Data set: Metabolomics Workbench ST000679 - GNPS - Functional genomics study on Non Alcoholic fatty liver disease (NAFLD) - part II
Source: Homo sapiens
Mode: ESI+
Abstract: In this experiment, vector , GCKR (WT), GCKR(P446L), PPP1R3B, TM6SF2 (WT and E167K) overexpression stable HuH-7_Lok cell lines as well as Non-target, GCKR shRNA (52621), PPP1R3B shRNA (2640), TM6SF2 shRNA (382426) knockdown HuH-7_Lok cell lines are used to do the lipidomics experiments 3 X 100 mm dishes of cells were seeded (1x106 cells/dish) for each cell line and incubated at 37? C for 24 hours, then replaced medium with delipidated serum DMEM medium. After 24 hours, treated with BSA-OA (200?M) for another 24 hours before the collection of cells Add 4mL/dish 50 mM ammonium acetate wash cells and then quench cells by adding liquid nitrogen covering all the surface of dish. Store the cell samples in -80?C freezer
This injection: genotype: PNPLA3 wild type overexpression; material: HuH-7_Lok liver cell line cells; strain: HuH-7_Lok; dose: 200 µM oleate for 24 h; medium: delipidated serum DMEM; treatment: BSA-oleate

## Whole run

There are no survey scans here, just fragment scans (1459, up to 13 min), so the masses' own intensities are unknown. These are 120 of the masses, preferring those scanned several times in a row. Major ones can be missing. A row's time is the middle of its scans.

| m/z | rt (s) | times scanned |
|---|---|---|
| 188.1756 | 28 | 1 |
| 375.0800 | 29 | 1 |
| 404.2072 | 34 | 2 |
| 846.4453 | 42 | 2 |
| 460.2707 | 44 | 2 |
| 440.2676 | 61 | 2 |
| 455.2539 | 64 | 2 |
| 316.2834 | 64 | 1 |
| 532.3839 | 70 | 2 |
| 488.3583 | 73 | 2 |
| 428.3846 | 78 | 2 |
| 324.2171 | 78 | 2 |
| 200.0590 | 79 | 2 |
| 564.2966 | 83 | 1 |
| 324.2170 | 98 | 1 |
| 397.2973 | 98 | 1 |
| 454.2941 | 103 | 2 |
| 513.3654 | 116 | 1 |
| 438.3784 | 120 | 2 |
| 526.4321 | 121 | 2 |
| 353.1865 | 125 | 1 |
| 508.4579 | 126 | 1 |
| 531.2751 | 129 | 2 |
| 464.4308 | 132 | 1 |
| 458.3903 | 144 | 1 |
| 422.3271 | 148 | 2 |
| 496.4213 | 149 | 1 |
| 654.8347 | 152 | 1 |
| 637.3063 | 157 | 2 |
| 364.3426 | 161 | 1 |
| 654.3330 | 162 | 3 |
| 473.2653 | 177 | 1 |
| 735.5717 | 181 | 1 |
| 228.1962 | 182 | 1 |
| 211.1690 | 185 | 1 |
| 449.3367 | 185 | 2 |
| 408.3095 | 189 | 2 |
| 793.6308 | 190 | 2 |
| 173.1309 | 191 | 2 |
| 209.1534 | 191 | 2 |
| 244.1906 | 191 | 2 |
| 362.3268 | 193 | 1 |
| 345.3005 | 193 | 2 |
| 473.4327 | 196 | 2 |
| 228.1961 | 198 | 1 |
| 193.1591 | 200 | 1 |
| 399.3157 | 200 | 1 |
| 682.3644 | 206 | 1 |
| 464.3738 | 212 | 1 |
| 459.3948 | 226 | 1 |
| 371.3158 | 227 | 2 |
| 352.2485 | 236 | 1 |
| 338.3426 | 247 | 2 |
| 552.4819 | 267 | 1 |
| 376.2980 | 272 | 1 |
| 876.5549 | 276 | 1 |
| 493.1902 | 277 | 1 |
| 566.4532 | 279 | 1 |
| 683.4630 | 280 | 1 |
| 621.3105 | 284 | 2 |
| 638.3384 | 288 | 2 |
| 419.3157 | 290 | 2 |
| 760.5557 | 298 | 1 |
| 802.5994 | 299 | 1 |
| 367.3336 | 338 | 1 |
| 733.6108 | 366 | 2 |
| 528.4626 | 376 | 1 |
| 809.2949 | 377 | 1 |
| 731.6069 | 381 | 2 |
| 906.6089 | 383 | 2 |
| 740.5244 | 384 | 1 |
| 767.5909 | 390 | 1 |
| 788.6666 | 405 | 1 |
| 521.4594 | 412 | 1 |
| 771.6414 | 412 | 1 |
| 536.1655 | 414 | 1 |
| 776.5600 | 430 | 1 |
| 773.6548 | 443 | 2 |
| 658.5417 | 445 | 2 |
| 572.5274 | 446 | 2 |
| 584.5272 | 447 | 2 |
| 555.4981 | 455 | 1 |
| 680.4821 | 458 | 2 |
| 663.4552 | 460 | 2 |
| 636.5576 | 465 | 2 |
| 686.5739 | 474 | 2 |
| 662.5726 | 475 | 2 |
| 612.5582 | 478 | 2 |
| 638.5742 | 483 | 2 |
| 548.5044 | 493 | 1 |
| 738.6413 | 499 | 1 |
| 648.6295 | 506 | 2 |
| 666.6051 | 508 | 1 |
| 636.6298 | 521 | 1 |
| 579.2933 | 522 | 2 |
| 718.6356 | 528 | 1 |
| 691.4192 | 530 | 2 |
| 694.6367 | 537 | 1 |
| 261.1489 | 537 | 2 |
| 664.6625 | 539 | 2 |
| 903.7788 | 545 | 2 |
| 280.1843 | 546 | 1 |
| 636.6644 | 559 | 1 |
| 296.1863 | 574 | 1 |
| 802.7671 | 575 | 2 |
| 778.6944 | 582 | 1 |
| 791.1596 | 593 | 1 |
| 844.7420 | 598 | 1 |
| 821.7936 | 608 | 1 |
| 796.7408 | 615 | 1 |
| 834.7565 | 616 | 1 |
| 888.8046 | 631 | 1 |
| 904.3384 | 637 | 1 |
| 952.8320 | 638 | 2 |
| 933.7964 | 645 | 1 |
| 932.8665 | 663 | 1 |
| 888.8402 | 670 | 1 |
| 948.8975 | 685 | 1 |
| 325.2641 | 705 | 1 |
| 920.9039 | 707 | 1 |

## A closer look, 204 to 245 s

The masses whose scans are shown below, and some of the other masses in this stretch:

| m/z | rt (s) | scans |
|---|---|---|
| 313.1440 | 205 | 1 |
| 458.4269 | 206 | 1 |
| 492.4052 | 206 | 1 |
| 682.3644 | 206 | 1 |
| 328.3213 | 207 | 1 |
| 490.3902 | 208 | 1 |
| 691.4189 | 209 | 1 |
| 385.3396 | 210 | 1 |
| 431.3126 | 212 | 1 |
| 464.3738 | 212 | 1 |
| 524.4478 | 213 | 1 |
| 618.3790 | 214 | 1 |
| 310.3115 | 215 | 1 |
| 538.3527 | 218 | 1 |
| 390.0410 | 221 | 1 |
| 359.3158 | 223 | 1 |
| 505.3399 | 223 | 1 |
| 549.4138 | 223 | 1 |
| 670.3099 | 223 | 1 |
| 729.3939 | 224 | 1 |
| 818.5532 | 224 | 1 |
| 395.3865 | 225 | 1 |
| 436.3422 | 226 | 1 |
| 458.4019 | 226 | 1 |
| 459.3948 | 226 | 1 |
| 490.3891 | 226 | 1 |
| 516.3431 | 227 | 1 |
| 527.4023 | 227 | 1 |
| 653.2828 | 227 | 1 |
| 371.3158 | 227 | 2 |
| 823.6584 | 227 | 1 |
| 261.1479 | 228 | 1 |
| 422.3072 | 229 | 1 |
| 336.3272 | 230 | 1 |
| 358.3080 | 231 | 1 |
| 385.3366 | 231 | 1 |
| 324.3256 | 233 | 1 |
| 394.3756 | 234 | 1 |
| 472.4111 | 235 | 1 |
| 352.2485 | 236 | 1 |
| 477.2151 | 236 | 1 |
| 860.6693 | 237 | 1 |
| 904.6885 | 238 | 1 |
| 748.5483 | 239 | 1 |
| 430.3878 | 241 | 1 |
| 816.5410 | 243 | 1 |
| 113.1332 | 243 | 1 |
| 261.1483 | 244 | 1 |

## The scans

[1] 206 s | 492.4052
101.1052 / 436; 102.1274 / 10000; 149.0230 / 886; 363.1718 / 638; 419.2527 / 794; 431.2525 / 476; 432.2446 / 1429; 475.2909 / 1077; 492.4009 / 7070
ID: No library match. Ranked ion formulas (unconfirmed): C30H54NO4+ 0.10. Low-mass fragments fit 102.1274 C6H16N+.

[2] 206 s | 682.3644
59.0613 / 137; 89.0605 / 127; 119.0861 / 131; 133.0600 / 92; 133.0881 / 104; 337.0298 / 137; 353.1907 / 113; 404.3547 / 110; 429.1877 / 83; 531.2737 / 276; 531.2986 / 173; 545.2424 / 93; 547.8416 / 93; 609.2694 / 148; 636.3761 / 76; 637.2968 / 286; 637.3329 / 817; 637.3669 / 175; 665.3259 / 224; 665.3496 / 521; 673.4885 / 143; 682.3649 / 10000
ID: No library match. Formula: undetermined. Low-mass fragments fit 119.0861 C9H11+, 89.0605 C4H9O2+, 59.0613 C2H7N2+.

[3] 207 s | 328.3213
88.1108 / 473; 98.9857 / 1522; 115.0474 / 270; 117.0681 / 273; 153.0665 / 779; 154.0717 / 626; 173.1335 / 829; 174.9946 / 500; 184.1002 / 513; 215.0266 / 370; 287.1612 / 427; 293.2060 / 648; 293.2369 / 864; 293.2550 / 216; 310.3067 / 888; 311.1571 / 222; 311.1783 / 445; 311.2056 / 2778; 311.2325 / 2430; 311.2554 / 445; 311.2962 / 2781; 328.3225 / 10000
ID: Composition C20H42NO2+; not identified further.

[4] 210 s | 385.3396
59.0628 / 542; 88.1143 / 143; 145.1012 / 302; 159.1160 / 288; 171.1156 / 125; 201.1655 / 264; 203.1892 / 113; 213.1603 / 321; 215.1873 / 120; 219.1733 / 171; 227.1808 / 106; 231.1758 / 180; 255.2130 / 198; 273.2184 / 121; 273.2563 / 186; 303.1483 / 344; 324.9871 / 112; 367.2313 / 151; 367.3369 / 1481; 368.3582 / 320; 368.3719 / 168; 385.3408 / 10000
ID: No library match. Formula: undetermined. Low-mass fragments fit 159.1160 C12H15+, 145.1012 C11H13+.

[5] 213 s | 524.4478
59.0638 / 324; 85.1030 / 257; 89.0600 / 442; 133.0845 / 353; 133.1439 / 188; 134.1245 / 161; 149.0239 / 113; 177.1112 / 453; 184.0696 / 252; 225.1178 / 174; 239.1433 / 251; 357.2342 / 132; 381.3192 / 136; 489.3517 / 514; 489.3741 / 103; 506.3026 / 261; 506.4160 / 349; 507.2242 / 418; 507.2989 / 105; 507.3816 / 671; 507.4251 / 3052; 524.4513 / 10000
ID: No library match. Formula: undetermined. Low-mass fragments fit 133.1439 C5H17N4+, 89.0600 C4H9O2+.

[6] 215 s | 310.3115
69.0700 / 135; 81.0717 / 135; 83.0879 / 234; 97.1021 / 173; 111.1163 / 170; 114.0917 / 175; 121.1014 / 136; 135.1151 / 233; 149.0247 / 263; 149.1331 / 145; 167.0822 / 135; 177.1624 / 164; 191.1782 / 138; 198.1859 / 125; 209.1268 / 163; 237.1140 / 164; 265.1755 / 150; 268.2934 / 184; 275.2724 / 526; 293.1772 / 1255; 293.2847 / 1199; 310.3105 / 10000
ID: Ion formula probably C20H40NO+.

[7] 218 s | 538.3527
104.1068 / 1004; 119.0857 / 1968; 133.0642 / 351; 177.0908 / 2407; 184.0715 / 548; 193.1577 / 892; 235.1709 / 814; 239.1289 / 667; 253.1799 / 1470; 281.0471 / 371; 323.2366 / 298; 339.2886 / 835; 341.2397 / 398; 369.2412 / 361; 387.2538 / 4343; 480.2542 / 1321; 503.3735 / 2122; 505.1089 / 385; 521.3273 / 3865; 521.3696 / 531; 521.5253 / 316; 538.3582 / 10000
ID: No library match. Ranked ion formulas (unconfirmed): C33H48NO5+ 0.55. If C33H48NO5+: assigned ions: 521.3273 C33H45O5+, 387.2538 C24H35O4+, 369.2412 C24H33O3+, 339.2886 C21H39O3+, 323.2366 C23H31O+, 253.1799 C15H25O3+, 239.1289 C13H19O4+, 193.1577 C13H21O+, 177.0908 C11H13O2+, 133.0642 C9H9O+, 119.0857 C9H11+.

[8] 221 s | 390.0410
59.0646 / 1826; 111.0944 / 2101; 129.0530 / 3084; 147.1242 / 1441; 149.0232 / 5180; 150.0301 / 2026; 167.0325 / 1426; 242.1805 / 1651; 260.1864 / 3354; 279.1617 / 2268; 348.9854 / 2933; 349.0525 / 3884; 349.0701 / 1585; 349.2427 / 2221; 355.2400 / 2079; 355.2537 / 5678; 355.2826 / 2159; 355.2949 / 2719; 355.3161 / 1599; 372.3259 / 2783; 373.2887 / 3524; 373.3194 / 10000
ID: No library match. Formula: undetermined. Low-mass fragments fit 147.1242 C5H15N4O+.

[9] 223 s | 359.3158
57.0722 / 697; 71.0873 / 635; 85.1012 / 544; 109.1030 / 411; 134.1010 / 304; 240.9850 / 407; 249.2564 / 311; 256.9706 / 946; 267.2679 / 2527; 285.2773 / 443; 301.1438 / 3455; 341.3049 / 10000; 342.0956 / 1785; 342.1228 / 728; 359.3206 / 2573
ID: Tentatively the lipid MG 18:0 (C21H42O4, [M+H]+). A better scan would help confirm this. Confidence 0.67.
Peaks: 341.3049 = C21H41O3+; 285.2773 = C18H37O2+; 267.2679 = C18H35O+; 85.1012 = C6H13+

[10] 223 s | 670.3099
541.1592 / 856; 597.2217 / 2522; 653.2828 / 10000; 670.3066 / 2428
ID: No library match. Formula: undetermined. Neutral losses: NH3 to 653.2828.

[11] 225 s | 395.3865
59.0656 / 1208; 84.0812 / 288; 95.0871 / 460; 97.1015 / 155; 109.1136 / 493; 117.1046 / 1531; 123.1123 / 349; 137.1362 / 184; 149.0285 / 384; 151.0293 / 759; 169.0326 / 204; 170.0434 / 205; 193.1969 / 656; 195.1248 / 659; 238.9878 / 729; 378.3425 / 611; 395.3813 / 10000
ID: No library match. Formula: undetermined. Low-mass fragments fit 97.1015 C7H13+, 84.0812 C5H10N+.

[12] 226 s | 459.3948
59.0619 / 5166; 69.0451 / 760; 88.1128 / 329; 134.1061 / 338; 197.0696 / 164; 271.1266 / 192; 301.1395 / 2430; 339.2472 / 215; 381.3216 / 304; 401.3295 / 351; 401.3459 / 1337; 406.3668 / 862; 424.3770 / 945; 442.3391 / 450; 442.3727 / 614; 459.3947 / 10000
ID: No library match. Formula: undetermined. Low-mass fragments fit 88.1128 C5H14N+, 69.0451 C3H5N2+.

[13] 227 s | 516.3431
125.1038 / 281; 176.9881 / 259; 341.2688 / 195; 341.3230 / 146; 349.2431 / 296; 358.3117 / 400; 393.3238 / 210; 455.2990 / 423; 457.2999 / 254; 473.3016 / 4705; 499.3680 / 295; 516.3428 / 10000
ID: Ion formula probably C25H52NNaO6P+. Confidence 0.76.
Peaks: 516.3428 = C25H52NNaO6P+ precursor; 473.3016 = C23H47NaO6P+; 358.3117 = C24H40NO+

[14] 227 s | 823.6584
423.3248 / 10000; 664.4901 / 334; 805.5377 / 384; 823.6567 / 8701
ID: Ion formula probably C54H88NaO4+. Confidence 0.81.

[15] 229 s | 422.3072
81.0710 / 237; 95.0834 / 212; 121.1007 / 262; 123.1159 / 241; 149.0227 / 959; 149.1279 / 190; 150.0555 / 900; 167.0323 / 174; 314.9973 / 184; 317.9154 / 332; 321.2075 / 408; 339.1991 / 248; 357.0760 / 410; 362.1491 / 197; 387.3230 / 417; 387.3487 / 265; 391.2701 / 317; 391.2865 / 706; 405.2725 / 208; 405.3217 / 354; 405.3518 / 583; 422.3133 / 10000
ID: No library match. Formula: undetermined. Low-mass fragments fit 149.1279 C6H17N2O2+, 121.1007 C9H13+.

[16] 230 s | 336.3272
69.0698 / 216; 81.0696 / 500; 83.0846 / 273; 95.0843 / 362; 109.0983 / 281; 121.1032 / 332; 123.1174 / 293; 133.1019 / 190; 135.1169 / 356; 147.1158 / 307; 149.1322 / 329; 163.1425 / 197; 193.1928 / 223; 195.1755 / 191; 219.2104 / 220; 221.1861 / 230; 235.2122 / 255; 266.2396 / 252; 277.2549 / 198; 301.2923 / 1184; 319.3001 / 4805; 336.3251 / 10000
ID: Ion formula probably C22H42NO+. Confidence 0.88.
Peaks: 336.3251 = C22H42NO+ precursor; 319.3001 = C22H39O+; 219.2104 = C16H27+; 149.1322 = C11H17+; 135.1169 = C10H15+; 123.1174 = C9H15+; 83.0846 = C6H11+; 81.0696 = C6H9+; 69.0698 = C5H9+

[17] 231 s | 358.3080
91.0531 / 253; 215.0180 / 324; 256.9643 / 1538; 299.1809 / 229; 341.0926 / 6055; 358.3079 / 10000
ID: Ion formula probably C22H41NNaO+. Another ion of the same compound would help confirm this.

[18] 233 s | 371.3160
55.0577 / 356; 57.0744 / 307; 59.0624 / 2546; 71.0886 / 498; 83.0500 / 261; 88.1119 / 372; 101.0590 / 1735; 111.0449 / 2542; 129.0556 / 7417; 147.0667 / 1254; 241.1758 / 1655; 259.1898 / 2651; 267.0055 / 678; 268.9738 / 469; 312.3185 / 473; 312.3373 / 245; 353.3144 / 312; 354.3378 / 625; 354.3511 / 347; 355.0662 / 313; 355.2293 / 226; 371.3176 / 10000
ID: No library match. Formula: undetermined. Low-mass fragments fit 111.0449 C6H7O2+, 88.1119 C5H14N+.

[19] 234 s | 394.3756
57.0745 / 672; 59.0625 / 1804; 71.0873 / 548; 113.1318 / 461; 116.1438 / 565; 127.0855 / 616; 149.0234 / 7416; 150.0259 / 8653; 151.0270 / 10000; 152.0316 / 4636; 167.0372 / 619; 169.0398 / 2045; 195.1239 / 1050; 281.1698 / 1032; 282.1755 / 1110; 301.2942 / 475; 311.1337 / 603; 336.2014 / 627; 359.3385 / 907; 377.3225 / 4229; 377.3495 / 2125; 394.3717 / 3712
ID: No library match. Formula: undetermined. Neutral losses: NH3 to 377.3495. Low-mass fragments fit 116.1438 C7H18N+.

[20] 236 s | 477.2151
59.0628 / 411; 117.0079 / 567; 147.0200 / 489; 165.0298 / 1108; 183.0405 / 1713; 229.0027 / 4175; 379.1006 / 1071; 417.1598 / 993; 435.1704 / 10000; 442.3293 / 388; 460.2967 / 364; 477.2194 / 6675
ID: Ion formula probably C22H39O7P2+. Confidence 0.74.
Peaks: 477.2194 = C22H39O7P2+ precursor; 435.1704 = C19H33O7P2+; 417.1598 = C19H31O6P2+; 229.0027 = C5H11O6P2+; 147.0200 = C5H8O3P+

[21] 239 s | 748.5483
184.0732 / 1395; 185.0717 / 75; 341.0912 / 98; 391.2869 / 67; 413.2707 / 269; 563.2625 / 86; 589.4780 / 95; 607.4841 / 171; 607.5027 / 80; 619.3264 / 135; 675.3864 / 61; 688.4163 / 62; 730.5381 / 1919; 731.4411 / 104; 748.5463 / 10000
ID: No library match. Ranked ion formulas (unconfirmed): C40H79NO9P+ 0.85. Top candidate: [M+H]+ of C40H78NO9P. If C40H79NO9P+: fragment formulas: 730.5381 C40H77NO8P+, 607.4841 C37H68O4P+, 589.4780 C37H66O3P+, 184.0732 C5H15NO4P+. Neutral losses: H2O to 730.5381.

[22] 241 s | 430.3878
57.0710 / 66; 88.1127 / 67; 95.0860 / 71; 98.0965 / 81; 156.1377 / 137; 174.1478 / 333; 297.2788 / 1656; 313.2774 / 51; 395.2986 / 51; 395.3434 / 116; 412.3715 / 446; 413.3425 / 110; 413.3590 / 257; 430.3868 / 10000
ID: Ion formula probably C25H52NO4+. A better scan would help confirm this. Confidence 0.81.
Peaks: 430.3868 = C25H52NO4+ precursor; 297.2788 = C19H37O2+; 156.1377 = C9H18NO+; 98.0965 = C6H12N+; 95.0860 = C7H11+; 88.1127 = C5H14N+

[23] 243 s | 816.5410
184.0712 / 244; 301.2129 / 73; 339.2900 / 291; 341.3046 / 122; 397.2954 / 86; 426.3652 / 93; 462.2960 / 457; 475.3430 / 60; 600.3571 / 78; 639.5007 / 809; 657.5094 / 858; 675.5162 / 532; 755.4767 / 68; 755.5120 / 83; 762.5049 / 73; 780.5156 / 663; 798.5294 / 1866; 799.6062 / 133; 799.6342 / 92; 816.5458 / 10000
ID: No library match. Formula: undetermined. Neutral losses: H2O to 798.5294, 2 H2O to 780.5156.

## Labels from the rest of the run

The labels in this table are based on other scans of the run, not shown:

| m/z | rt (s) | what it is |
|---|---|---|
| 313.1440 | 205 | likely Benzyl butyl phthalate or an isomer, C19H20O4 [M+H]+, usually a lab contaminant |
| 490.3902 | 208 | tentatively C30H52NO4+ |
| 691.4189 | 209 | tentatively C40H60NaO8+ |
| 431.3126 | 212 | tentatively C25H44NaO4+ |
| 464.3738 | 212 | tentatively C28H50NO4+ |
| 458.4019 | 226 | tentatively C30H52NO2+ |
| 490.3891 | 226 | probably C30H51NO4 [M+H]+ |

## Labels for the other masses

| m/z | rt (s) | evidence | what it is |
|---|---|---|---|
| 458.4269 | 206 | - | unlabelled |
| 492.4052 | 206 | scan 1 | unlabelled |
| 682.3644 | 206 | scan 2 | unlabelled |
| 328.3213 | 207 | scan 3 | probably C20H42NO2+ |
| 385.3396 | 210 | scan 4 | unlabelled |
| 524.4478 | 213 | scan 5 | unlabelled |
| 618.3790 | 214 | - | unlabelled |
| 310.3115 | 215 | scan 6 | tentatively C20H40NO+ |
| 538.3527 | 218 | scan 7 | unlabelled |
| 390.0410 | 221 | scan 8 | unlabelled |
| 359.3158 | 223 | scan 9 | tentatively MG 18:0, C21H42O4 [M+H]+ |
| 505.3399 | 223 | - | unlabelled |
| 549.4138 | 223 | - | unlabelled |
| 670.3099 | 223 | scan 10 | unlabelled |
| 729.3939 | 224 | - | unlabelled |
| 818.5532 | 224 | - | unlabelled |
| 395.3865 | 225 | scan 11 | unlabelled |
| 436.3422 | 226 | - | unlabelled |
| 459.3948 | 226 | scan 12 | unlabelled |
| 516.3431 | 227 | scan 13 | tentatively C25H52NNaO6P+ |
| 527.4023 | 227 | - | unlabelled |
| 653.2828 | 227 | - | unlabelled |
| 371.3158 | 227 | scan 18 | unlabelled |
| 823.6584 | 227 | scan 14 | tentatively C54H88NaO4+ |
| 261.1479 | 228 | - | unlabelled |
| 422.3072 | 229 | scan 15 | unlabelled |
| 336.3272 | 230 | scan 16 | tentatively C22H42NO+ |
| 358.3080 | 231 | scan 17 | tentatively C22H41NNaO+ |
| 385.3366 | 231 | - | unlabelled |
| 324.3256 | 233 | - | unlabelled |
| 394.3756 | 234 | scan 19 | unlabelled |
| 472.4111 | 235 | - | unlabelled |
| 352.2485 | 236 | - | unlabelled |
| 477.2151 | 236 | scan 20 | tentatively C22H39O7P2+ |
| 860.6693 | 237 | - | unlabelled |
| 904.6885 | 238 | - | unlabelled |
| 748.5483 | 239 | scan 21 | unlabelled |
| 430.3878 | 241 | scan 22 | tentatively C25H52NO4+ |
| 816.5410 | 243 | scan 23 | unlabelled |
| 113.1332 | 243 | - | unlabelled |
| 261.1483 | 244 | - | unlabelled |